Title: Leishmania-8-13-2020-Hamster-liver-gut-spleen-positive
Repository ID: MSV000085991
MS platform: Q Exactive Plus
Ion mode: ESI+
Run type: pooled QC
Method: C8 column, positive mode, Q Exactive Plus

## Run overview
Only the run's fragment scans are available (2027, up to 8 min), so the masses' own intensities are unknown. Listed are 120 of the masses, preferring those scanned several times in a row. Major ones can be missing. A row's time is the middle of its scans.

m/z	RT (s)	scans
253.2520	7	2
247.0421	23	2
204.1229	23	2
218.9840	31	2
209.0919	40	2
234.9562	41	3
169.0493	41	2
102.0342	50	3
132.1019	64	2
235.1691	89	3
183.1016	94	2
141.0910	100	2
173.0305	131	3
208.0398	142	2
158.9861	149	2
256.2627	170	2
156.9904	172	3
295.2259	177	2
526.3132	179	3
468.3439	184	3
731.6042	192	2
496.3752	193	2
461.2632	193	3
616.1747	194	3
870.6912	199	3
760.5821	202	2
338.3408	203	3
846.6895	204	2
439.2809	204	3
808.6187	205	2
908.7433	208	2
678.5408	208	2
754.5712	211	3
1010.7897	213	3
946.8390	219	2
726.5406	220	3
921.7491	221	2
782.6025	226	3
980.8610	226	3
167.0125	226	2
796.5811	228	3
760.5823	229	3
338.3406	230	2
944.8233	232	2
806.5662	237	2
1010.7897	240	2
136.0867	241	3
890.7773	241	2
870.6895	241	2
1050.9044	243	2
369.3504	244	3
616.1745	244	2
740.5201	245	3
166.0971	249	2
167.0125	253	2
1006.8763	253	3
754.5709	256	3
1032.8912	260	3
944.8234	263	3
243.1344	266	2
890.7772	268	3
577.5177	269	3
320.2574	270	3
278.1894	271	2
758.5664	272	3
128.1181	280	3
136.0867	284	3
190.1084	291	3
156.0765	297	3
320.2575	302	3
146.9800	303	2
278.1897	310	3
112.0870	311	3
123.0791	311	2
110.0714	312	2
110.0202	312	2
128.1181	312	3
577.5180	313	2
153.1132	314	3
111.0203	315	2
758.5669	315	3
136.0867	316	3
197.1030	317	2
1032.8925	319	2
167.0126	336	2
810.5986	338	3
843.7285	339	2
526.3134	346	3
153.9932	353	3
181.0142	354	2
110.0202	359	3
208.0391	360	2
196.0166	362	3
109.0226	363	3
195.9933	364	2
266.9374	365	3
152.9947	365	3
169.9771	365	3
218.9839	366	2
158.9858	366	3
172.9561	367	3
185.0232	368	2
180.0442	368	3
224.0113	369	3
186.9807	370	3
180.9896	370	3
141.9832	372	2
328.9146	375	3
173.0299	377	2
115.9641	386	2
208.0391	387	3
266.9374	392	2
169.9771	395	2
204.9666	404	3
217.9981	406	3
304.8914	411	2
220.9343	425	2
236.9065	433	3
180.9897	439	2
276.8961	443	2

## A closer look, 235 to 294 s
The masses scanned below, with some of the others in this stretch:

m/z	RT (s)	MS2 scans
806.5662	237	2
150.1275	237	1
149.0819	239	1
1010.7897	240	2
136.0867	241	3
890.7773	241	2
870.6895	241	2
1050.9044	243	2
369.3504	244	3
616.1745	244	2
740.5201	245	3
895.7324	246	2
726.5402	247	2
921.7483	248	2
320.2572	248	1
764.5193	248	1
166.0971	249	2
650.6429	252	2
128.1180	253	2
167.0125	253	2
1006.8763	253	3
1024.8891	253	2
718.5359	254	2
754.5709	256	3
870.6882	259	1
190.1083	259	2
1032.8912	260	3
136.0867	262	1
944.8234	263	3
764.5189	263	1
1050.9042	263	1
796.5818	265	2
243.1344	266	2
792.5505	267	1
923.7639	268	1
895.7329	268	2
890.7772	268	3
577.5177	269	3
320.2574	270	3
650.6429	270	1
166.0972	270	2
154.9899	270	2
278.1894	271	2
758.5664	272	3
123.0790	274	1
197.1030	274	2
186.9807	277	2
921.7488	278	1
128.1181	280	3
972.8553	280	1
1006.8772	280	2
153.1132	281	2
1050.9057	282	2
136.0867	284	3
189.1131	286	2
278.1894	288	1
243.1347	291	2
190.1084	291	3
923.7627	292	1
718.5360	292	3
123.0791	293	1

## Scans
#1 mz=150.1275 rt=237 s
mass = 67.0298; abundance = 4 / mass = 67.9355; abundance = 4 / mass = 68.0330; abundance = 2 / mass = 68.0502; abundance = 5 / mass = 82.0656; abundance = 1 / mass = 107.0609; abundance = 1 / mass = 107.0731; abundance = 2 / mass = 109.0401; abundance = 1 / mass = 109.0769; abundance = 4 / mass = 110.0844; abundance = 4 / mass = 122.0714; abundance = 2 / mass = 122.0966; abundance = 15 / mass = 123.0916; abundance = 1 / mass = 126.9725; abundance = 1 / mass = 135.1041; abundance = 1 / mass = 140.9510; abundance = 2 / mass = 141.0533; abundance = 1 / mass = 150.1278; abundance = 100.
Composition C10H16N+; not identified further.
Peak formulas, by exact mass: 68.0502: C4H6N+ | 82.0656: C5H8N+ | 107.0731: C7H9N+• | 122.0966: C8H12N+ | 150.1278: C10H16N+ precursor

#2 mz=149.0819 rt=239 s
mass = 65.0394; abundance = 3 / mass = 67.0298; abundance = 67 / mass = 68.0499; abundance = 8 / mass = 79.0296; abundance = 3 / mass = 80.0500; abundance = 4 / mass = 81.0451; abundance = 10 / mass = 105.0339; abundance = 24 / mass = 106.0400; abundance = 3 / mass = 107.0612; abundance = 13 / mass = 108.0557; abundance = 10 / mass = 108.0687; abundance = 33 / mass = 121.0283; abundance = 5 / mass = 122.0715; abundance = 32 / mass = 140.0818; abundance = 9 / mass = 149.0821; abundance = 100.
Composition C7H9N4+; not identified further.
Peak formulas, by exact mass: 67.0298: C3H3N2+ | 68.0499: C4H6N+ | 79.0296: C4H3N2+ | 80.0500: C5H6N+ | 81.0451: C4H5N2+ | 107.0612: C6H7N2+ | 108.0557: C5H6N3+ | 108.0687: C6H8N2+• | 122.0715: C6H8N3+ | 149.0821: C7H9N4+ precursor

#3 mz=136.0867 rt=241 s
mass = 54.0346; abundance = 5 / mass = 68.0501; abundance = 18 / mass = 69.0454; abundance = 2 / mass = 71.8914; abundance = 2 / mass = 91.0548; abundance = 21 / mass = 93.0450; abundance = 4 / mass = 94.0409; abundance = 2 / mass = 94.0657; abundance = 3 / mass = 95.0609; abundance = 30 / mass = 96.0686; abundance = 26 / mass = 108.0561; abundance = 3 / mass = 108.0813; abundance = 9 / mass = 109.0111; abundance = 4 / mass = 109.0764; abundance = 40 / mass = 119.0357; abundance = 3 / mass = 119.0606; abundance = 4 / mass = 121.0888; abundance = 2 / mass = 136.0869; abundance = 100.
Composition C7H10N3+; not identified further.
Peak formulas, by exact mass: 54.0346: C3H4N+ | 68.0501: C4H6N+ | 69.0454: C3H5N2+ | 93.0450: C5H5N2+ | 94.0409: C4H4N3+ | 94.0657: C6H8N+ | 95.0609: C5H7N2+ | 108.0561: C5H6N3+ | 109.0764: C6H9N2+ | 119.0606: C7H7N2+ | 136.0869: C7H10N3+ precursor

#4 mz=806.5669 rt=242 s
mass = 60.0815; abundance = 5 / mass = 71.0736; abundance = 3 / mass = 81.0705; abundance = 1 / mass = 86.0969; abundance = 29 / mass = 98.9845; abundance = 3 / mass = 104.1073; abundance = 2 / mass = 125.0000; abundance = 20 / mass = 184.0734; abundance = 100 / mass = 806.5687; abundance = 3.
PC 38:6, C46H80NO8P, [M+H]+; phosphatidylcholine by its class-specific fragments. Sum composition; the individual chains are not resolved.
Peak formulas, by exact mass: 60.0815: C3H10N+ | 86.0969: C5H12N+ | 125.0000: C2H6O4P+ | 184.0734: C5H15NO4P+ | 806.5687: C46H81NO8P+ precursor

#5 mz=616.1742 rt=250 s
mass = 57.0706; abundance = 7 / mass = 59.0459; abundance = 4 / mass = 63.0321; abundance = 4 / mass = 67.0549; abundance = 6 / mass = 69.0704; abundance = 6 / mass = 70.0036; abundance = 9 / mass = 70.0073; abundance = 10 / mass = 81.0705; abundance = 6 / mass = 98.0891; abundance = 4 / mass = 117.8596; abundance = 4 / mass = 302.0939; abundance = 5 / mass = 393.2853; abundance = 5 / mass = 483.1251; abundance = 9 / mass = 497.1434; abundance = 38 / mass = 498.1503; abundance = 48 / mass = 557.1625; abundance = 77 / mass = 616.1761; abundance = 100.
By mass alone: 81.0705 C6H9+, 69.0704 C5H9+, 67.0549 C5H7+, 57.0706 C4H9+. Formula candidates: C22H35ClN3O15+, score 0.12. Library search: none.

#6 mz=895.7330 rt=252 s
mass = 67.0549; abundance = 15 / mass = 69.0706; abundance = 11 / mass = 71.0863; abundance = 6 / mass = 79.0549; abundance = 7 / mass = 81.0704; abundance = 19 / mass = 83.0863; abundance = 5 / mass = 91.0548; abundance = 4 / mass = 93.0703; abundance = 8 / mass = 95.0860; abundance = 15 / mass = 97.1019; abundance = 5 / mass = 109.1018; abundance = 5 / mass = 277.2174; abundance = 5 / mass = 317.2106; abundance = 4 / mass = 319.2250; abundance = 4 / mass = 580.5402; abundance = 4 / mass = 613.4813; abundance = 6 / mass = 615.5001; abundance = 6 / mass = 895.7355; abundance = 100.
Ion formula probably C55H100NaO7+.
Peak formulas, by exact mass: 67.0549: C5H7+ | 69.0706: C5H9+ | 71.0863: C5H11+ | 79.0549: C6H7+ | 81.0704: C6H9+ | 83.0863: C6H11+ | 91.0548: C7H7+ | 93.0703: C7H9+ | 95.0860: C7H11+ | 97.1019: C7H13+ | 109.1018: C8H13+ | 277.2174: C18H29O2+ | 319.2250: C18H32NaO3+ | 613.4813: C37H66NaO5+ | 895.7355: C55H100NaO7+ precursor

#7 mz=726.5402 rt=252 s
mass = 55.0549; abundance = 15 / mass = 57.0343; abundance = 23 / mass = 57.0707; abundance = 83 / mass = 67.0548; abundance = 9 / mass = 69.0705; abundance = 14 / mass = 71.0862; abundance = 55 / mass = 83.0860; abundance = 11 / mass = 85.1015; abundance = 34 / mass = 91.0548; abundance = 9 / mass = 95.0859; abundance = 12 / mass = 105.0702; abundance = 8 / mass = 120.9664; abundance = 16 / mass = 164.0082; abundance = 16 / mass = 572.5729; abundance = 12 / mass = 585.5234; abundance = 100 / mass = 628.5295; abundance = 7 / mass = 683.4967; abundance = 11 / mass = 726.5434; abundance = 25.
Likely the lipid PE O-34:1 (C39H78NO7P, [M+Na]+). Another ion of the same compound would help confirm this.
Peak formulas, by exact mass: 55.0549: C4H7+ | 57.0343: C3H5O+ | 57.0707: C4H9+ | 67.0548: C5H7+ | 69.0705: C5H9+ | 71.0862: C5H11+ | 83.0860: C6H11+ | 85.1015: C6H13+ | 91.0548: C7H7+ | 95.0859: C7H11+ | 105.0702: C8H9+ | 164.0082: C2H8NNaO4P+ | 585.5234: C37H70NaO3+ | 726.5434: C39H78NNaO7P+ precursor

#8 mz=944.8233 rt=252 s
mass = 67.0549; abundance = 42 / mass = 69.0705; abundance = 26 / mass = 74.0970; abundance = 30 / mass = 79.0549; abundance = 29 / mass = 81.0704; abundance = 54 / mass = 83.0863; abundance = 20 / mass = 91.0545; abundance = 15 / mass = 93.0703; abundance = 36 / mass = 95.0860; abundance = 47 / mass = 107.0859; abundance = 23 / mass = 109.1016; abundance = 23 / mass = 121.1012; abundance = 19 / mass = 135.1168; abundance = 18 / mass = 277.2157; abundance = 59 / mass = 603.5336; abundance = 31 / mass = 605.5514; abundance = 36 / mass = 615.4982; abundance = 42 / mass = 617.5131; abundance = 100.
By mass alone: 135.1168 C10H15+, 121.1012 C9H13+, 109.1016 C8H13+, 107.0859 C8H11+, 95.0860 C7H11+, 93.0703 C7H9+, 91.0545 C7H7+, 83.0863 C6H11+, 81.0704 C6H9+, 79.0549 C6H7+, 74.0970 C4H12N+, 69.0705 C5H9+, 67.0549 C5H7+. Formula: undetermined. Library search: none.

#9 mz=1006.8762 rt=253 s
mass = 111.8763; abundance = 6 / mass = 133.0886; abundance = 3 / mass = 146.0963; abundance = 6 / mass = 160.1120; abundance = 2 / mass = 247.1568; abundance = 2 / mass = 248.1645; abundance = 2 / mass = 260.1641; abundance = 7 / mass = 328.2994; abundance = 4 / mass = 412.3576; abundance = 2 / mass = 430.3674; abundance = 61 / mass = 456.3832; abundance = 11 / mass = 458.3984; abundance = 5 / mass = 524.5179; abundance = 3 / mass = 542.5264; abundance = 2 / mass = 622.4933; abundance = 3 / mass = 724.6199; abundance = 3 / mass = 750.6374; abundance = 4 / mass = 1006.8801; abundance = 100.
Ion formula probably C65H116NO6+.
Peak formulas, by exact mass: 260.1641: C16H22NO2+ | 328.2994: C23H38N+ | 430.3674: C28H48NO2+ | 456.3832: C30H50NO2+ | 1006.8801: C65H116NO6+ precursor

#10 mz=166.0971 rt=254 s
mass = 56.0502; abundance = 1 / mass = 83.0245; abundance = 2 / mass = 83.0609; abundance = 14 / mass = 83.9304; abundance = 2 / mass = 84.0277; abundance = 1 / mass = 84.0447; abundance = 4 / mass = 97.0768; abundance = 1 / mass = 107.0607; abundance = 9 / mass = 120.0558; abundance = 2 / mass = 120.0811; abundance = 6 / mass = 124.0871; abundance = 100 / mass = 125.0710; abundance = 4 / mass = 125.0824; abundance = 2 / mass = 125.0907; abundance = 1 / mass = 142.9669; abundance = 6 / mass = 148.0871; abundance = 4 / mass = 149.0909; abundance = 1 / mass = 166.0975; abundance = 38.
C8H12N3O+; most likely C8H11N3O as [M+H]+. No structure assigned.
Peak formulas, by exact mass: 83.0609: C4H7N2+ | 107.0607: C6H7N2+ | 124.0871: C6H10N3+ | 125.0710: C6H9N2O+ | 148.0871: C8H10N3+ | 166.0975: C8H12N3O+ precursor

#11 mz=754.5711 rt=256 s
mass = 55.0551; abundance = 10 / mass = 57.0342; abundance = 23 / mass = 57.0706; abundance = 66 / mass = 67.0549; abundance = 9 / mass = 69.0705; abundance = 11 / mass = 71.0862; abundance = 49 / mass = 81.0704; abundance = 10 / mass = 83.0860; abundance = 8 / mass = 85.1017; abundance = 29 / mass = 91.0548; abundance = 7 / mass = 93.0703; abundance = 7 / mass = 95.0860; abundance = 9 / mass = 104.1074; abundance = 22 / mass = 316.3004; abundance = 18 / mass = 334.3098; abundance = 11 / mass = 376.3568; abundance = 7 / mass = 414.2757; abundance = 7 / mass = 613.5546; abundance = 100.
C43H81NO7P+; most likely C43H80NO7P as [M+H]+. No structure assigned. Class: Glycerophospholipids.
Peak formulas, by exact mass: 55.0551: C4H7+ | 57.0342: C3H5O+ | 57.0706: C4H9+ | 67.0549: C5H7+ | 69.0705: C5H9+ | 71.0862: C5H11+ | 81.0704: C6H9+ | 83.0860: C6H11+ | 85.1017: C6H13+ | 91.0548: C7H7+ | 93.0703: C7H9+ | 95.0860: C7H11+ | 104.1074: C5H14NO+ | 316.3004: C22H38N+ | 334.3098: C22H40NO+ | 376.3568: C25H46NO+ | 613.5546: C41H73O3+

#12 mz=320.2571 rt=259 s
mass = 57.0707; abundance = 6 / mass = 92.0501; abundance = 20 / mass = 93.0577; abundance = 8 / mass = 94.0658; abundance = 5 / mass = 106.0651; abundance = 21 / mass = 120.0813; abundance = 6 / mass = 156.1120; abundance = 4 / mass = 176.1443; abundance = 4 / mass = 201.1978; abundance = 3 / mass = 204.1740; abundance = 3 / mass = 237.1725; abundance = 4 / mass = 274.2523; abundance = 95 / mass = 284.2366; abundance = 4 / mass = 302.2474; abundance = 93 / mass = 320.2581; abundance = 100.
C20H34NO2+; most likely C20H33NO2 as [M+H]+. No structure assigned.
Peak formulas, by exact mass: 57.0707: C4H9+ | 92.0501: C6H6N+ | 94.0658: C6H8N+ | 106.0651: C7H8N+ | 120.0813: C8H10N+ | 176.1443: C12H18N+ | 302.2474: C20H32NO+ | 320.2581: C20H34NO2+ precursor

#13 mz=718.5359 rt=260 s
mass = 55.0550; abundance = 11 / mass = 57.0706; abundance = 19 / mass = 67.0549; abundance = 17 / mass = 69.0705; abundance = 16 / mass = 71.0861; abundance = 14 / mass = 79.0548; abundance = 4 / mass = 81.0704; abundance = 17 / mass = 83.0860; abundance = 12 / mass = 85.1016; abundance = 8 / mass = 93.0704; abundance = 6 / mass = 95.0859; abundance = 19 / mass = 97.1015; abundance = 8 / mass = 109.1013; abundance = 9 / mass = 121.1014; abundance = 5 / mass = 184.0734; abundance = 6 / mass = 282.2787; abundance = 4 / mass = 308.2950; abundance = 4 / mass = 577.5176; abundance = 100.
Composition C39H77NO8P+; not identified further. Class: Glycerophospholipids.
Peak formulas, by exact mass: 55.0550: C4H7+ | 57.0706: C4H9+ | 67.0549: C5H7+ | 69.0705: C5H9+ | 71.0861: C5H11+ | 79.0548: C6H7+ | 81.0704: C6H9+ | 83.0860: C6H11+ | 85.1016: C6H13+ | 93.0704: C7H9+ | 95.0859: C7H11+ | 97.1015: C7H13+ | 109.1013: C8H13+ | 121.1014: C9H13+ | 184.0734: C5H15NO4P+ | 282.2787: C18H36NO+

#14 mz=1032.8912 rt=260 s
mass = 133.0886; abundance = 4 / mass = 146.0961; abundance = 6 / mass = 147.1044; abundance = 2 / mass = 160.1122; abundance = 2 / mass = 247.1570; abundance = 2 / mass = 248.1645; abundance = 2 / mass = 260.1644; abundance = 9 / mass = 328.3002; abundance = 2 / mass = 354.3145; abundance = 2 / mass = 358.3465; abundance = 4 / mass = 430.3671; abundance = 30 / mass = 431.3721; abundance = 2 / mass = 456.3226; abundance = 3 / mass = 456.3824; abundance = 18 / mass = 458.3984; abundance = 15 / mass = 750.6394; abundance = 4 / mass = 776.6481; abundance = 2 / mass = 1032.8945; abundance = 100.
By mass alone: 160.1122 C11H14N+, 146.0961 C10H12N+. Formula: undetermined. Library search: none.

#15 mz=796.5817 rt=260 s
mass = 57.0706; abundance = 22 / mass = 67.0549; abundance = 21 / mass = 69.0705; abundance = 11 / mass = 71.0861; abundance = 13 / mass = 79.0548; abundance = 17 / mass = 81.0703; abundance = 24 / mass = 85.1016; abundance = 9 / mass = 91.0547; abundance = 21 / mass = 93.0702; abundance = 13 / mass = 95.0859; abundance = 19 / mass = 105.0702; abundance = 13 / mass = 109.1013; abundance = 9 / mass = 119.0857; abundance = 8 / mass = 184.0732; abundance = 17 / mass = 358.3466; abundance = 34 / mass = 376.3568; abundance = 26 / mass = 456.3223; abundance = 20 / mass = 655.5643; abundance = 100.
Ion formula probably C45H83NO8P+. Class: Glycerophospholipids.
Peak formulas, by exact mass: 57.0706: C4H9+ | 67.0549: C5H7+ | 69.0705: C5H9+ | 71.0861: C5H11+ | 79.0548: C6H7+ | 81.0703: C6H9+ | 85.1016: C6H13+ | 91.0547: C7H7+ | 93.0702: C7H9+ | 95.0859: C7H11+ | 105.0702: C8H9+ | 109.1013: C8H13+ | 119.0857: C9H11+ | 184.0732: C5H15NO4P+ | 358.3466: C25H44N+ | 376.3568: C25H46NO+

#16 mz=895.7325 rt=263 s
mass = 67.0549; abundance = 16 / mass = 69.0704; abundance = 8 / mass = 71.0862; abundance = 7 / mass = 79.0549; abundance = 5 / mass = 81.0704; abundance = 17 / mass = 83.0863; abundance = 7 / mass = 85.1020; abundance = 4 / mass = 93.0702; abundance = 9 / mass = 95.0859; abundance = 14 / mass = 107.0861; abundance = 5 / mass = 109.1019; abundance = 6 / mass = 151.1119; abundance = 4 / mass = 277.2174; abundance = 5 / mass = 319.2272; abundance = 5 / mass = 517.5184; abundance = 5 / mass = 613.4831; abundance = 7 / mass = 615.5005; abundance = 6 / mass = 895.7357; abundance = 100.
By mass alone: 109.1019 C8H13+, 107.0861 C8H11+, 95.0859 C7H11+, 93.0702 C7H9+, 85.1020 C6H13+, 83.0863 C6H11+, 81.0704 C6H9+, 79.0549 C6H7+, 71.0862 C5H11+, 69.0704 C5H9+, 67.0549 C5H7+. Formula: undetermined. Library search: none.

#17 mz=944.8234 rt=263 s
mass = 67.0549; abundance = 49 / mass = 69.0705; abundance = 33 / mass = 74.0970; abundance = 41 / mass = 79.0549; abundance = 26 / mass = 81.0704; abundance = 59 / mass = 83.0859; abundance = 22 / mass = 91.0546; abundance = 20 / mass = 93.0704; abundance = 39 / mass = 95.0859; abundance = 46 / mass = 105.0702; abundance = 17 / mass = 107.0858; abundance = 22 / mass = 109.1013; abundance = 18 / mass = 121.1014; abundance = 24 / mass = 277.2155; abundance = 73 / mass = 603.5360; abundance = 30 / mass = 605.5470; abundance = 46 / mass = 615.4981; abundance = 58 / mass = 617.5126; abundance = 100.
By mass alone: 121.1014 C9H13+, 109.1013 C8H13+, 107.0858 C8H11+, 105.0702 C8H9+, 95.0859 C7H11+, 93.0704 C7H9+, 91.0546 C7H7+, 83.0859 C6H11+, 81.0704 C6H9+, 79.0549 C6H7+, 74.0970 C4H12N+, 69.0705 C5H9+, 67.0549 C5H7+. Formula: undetermined. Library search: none.

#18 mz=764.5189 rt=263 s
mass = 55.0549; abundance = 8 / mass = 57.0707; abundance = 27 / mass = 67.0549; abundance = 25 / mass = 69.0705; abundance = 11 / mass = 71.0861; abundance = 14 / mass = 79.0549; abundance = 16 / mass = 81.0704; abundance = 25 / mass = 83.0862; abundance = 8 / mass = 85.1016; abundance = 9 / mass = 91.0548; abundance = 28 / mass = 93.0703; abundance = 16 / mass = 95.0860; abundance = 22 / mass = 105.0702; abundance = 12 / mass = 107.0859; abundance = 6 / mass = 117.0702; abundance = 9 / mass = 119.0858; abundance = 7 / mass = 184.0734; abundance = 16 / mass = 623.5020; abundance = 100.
Composition C43H75NO8P+; not identified further. Class: Glycerophospholipids.
Peak formulas, by exact mass: 55.0549: C4H7+ | 57.0707: C4H9+ | 67.0549: C5H7+ | 69.0705: C5H9+ | 71.0861: C5H11+ | 79.0549: C6H7+ | 81.0704: C6H9+ | 83.0862: C6H11+ | 85.1016: C6H13+ | 91.0548: C7H7+ | 93.0703: C7H9+ | 95.0860: C7H11+ | 105.0702: C8H9+ | 107.0859: C8H11+ | 117.0702: C9H9+ | 119.0858: C9H11+ | 184.0734: C5H15NO4P+

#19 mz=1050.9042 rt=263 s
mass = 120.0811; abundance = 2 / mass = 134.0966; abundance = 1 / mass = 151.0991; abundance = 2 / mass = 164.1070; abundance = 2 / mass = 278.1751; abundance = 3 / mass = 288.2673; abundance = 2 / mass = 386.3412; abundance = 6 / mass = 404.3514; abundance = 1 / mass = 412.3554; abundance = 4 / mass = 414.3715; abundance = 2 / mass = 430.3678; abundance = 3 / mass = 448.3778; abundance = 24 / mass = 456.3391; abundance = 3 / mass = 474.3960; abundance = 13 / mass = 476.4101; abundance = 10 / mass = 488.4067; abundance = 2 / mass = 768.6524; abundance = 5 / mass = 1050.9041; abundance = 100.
By mass alone: 134.0966 C9H12N+, 120.0811 C8H10N+. Formula: undetermined. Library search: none.

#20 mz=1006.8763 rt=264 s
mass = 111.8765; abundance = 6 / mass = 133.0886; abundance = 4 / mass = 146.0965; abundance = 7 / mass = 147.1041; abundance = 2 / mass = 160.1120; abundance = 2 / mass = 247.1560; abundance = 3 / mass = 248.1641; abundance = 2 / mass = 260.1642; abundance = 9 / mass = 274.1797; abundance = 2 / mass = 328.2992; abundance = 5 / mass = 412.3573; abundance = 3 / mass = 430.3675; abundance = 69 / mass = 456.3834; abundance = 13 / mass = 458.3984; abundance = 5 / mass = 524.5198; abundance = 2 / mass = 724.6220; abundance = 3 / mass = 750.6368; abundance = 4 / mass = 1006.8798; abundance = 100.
Ion formula probably C65H116NO6+.
Peak formulas, by exact mass: 260.1642: C16H22NO2+ | 328.2992: C23H38N+ | 430.3675: C28H48NO2+ | 456.3834: C30H50NO2+ | 1006.8798: C65H116NO6+ precursor

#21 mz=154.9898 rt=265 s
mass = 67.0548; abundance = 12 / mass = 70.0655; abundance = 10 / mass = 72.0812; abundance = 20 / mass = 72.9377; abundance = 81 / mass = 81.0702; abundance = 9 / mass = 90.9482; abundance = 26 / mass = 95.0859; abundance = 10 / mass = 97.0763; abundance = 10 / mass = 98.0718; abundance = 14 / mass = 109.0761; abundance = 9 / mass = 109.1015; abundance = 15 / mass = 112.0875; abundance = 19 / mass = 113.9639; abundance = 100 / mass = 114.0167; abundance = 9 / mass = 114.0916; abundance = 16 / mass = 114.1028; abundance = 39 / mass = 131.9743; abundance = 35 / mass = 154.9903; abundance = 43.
Likely iron adduct ion: FeC4H7N2O+.

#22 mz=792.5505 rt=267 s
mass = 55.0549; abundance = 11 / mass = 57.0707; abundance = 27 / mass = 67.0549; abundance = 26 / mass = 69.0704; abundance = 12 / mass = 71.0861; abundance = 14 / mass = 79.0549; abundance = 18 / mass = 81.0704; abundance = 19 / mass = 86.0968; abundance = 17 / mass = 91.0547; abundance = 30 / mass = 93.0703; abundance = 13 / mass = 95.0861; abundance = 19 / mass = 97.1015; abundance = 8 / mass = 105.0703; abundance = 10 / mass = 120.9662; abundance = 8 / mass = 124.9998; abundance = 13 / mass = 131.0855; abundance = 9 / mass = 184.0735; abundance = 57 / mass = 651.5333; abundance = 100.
Ion formula probably C45H79NO8P+. Class: Glycerophospholipids.
Peak formulas, by exact mass: 55.0549: C4H7+ | 57.0707: C4H9+ | 67.0549: C5H7+ | 69.0704: C5H9+ | 71.0861: C5H11+ | 79.0549: C6H7+ | 81.0704: C6H9+ | 86.0968: C5H12N+ | 91.0547: C7H7+ | 93.0703: C7H9+ | 95.0861: C7H11+ | 97.1015: C7H13+ | 105.0703: C8H9+ | 124.9998: C2H6O4P+ | 131.0855: C10H11+ | 184.0735: C5H15NO4P+

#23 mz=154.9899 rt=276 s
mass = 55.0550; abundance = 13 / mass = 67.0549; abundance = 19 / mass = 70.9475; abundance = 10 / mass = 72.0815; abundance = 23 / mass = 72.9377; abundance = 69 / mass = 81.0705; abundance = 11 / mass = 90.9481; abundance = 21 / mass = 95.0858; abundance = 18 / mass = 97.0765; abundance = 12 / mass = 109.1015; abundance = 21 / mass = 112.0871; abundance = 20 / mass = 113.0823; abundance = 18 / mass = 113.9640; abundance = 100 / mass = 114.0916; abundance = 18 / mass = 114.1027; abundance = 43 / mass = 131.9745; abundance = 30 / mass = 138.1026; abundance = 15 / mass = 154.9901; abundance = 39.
Likely iron adduct ion: FeC4H7N2O+.

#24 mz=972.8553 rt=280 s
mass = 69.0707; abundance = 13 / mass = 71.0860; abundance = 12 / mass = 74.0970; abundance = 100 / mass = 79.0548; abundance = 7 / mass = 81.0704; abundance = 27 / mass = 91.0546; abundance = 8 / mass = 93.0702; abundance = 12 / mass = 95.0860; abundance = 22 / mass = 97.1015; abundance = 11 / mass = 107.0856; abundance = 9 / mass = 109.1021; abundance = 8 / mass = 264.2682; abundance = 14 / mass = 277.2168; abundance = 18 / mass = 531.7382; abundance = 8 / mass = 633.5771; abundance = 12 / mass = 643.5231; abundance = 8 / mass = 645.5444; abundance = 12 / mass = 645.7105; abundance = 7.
By mass alone: 109.1021 C8H13+, 107.0856 C8H11+, 97.1015 C7H13+, 95.0860 C7H11+, 93.0702 C7H9+, 91.0546 C7H7+, 81.0704 C6H9+, 79.0548 C6H7+, 74.0970 C4H12N+, 71.0860 C5H11+, 69.0707 C5H9+. Formula: undetermined. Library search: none.

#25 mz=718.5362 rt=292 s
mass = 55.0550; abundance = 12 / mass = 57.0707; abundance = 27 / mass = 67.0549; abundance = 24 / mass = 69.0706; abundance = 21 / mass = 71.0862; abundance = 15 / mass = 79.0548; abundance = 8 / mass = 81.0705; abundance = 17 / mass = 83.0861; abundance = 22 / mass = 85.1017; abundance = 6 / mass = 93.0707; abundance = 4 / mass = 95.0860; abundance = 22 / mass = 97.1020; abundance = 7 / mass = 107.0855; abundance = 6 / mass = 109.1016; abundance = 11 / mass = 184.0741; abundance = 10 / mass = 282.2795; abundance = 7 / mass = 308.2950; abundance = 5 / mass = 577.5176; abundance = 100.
Composition C39H77NO8P+; not identified further. Class: Glycerophospholipids.
Peak formulas, by exact mass: 55.0550: C4H7+ | 57.0707: C4H9+ | 67.0549: C5H7+ | 69.0706: C5H9+ | 71.0862: C5H11+ | 79.0548: C6H7+ | 81.0705: C6H9+ | 83.0861: C6H11+ | 85.1017: C6H13+ | 93.0707: C7H9+ | 95.0860: C7H11+ | 97.1020: C7H13+ | 107.0855: C8H11+ | 109.1016: C8H13+ | 184.0741: C5H15NO4P+ | 282.2795: C18H36NO+ | 308.2950: C20H38NO+

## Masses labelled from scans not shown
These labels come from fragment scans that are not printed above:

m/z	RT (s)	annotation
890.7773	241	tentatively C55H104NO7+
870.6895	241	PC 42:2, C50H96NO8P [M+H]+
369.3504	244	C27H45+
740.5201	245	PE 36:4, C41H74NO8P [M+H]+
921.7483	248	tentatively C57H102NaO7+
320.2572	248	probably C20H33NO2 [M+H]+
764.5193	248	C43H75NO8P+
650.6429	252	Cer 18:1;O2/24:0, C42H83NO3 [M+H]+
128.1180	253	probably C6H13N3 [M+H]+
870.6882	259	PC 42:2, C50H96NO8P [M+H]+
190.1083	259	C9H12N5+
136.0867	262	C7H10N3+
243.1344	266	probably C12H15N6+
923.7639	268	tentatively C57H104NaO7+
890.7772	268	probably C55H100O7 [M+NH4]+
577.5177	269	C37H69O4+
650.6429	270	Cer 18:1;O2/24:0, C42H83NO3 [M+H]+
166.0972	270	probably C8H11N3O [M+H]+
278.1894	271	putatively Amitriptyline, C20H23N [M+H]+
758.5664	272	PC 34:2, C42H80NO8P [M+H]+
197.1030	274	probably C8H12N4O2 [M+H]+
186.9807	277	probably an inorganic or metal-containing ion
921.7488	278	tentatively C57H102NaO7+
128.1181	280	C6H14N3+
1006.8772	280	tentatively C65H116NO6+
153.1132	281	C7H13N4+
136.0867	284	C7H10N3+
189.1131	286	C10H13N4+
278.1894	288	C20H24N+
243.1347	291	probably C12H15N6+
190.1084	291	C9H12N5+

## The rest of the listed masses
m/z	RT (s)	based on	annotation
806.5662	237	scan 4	PC 38:6, C46H80NO8P [M+H]+
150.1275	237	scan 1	C10H16N+
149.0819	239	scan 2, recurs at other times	C7H9N4+ (perhaps background, or a peak's tail)
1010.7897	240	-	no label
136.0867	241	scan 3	C7H10N3+
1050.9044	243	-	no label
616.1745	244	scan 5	no label
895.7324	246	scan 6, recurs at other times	tentatively C55H100NaO7+ (perhaps background, or a peak's tail)
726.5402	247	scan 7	likely PE O-34:1, C39H78NO7P [M+Na]+
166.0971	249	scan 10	probably C8H11N3O [M+H]+
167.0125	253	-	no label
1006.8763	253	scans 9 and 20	tentatively C65H116NO6+
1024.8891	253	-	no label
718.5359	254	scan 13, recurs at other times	C39H77NO8P+ (perhaps background, or a peak's tail)
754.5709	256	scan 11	probably C43H80NO7P [M+H]+
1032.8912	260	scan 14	no label
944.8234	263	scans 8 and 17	no label
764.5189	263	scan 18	C43H75NO8P+
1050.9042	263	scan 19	no label
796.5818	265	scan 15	tentatively C45H83NO8P+
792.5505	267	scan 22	tentatively C45H79NO8P+
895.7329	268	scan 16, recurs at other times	no label (perhaps background, or a peak's tail)
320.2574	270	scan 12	probably C20H33NO2 [M+H]+
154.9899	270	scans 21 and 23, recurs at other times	probably an iron adduct ion (perhaps background, or a peak's tail)
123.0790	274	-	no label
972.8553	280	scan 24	no label
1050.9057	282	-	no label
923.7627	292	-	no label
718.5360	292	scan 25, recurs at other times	C39H77NO8P+ (perhaps background, or a peak's tail)
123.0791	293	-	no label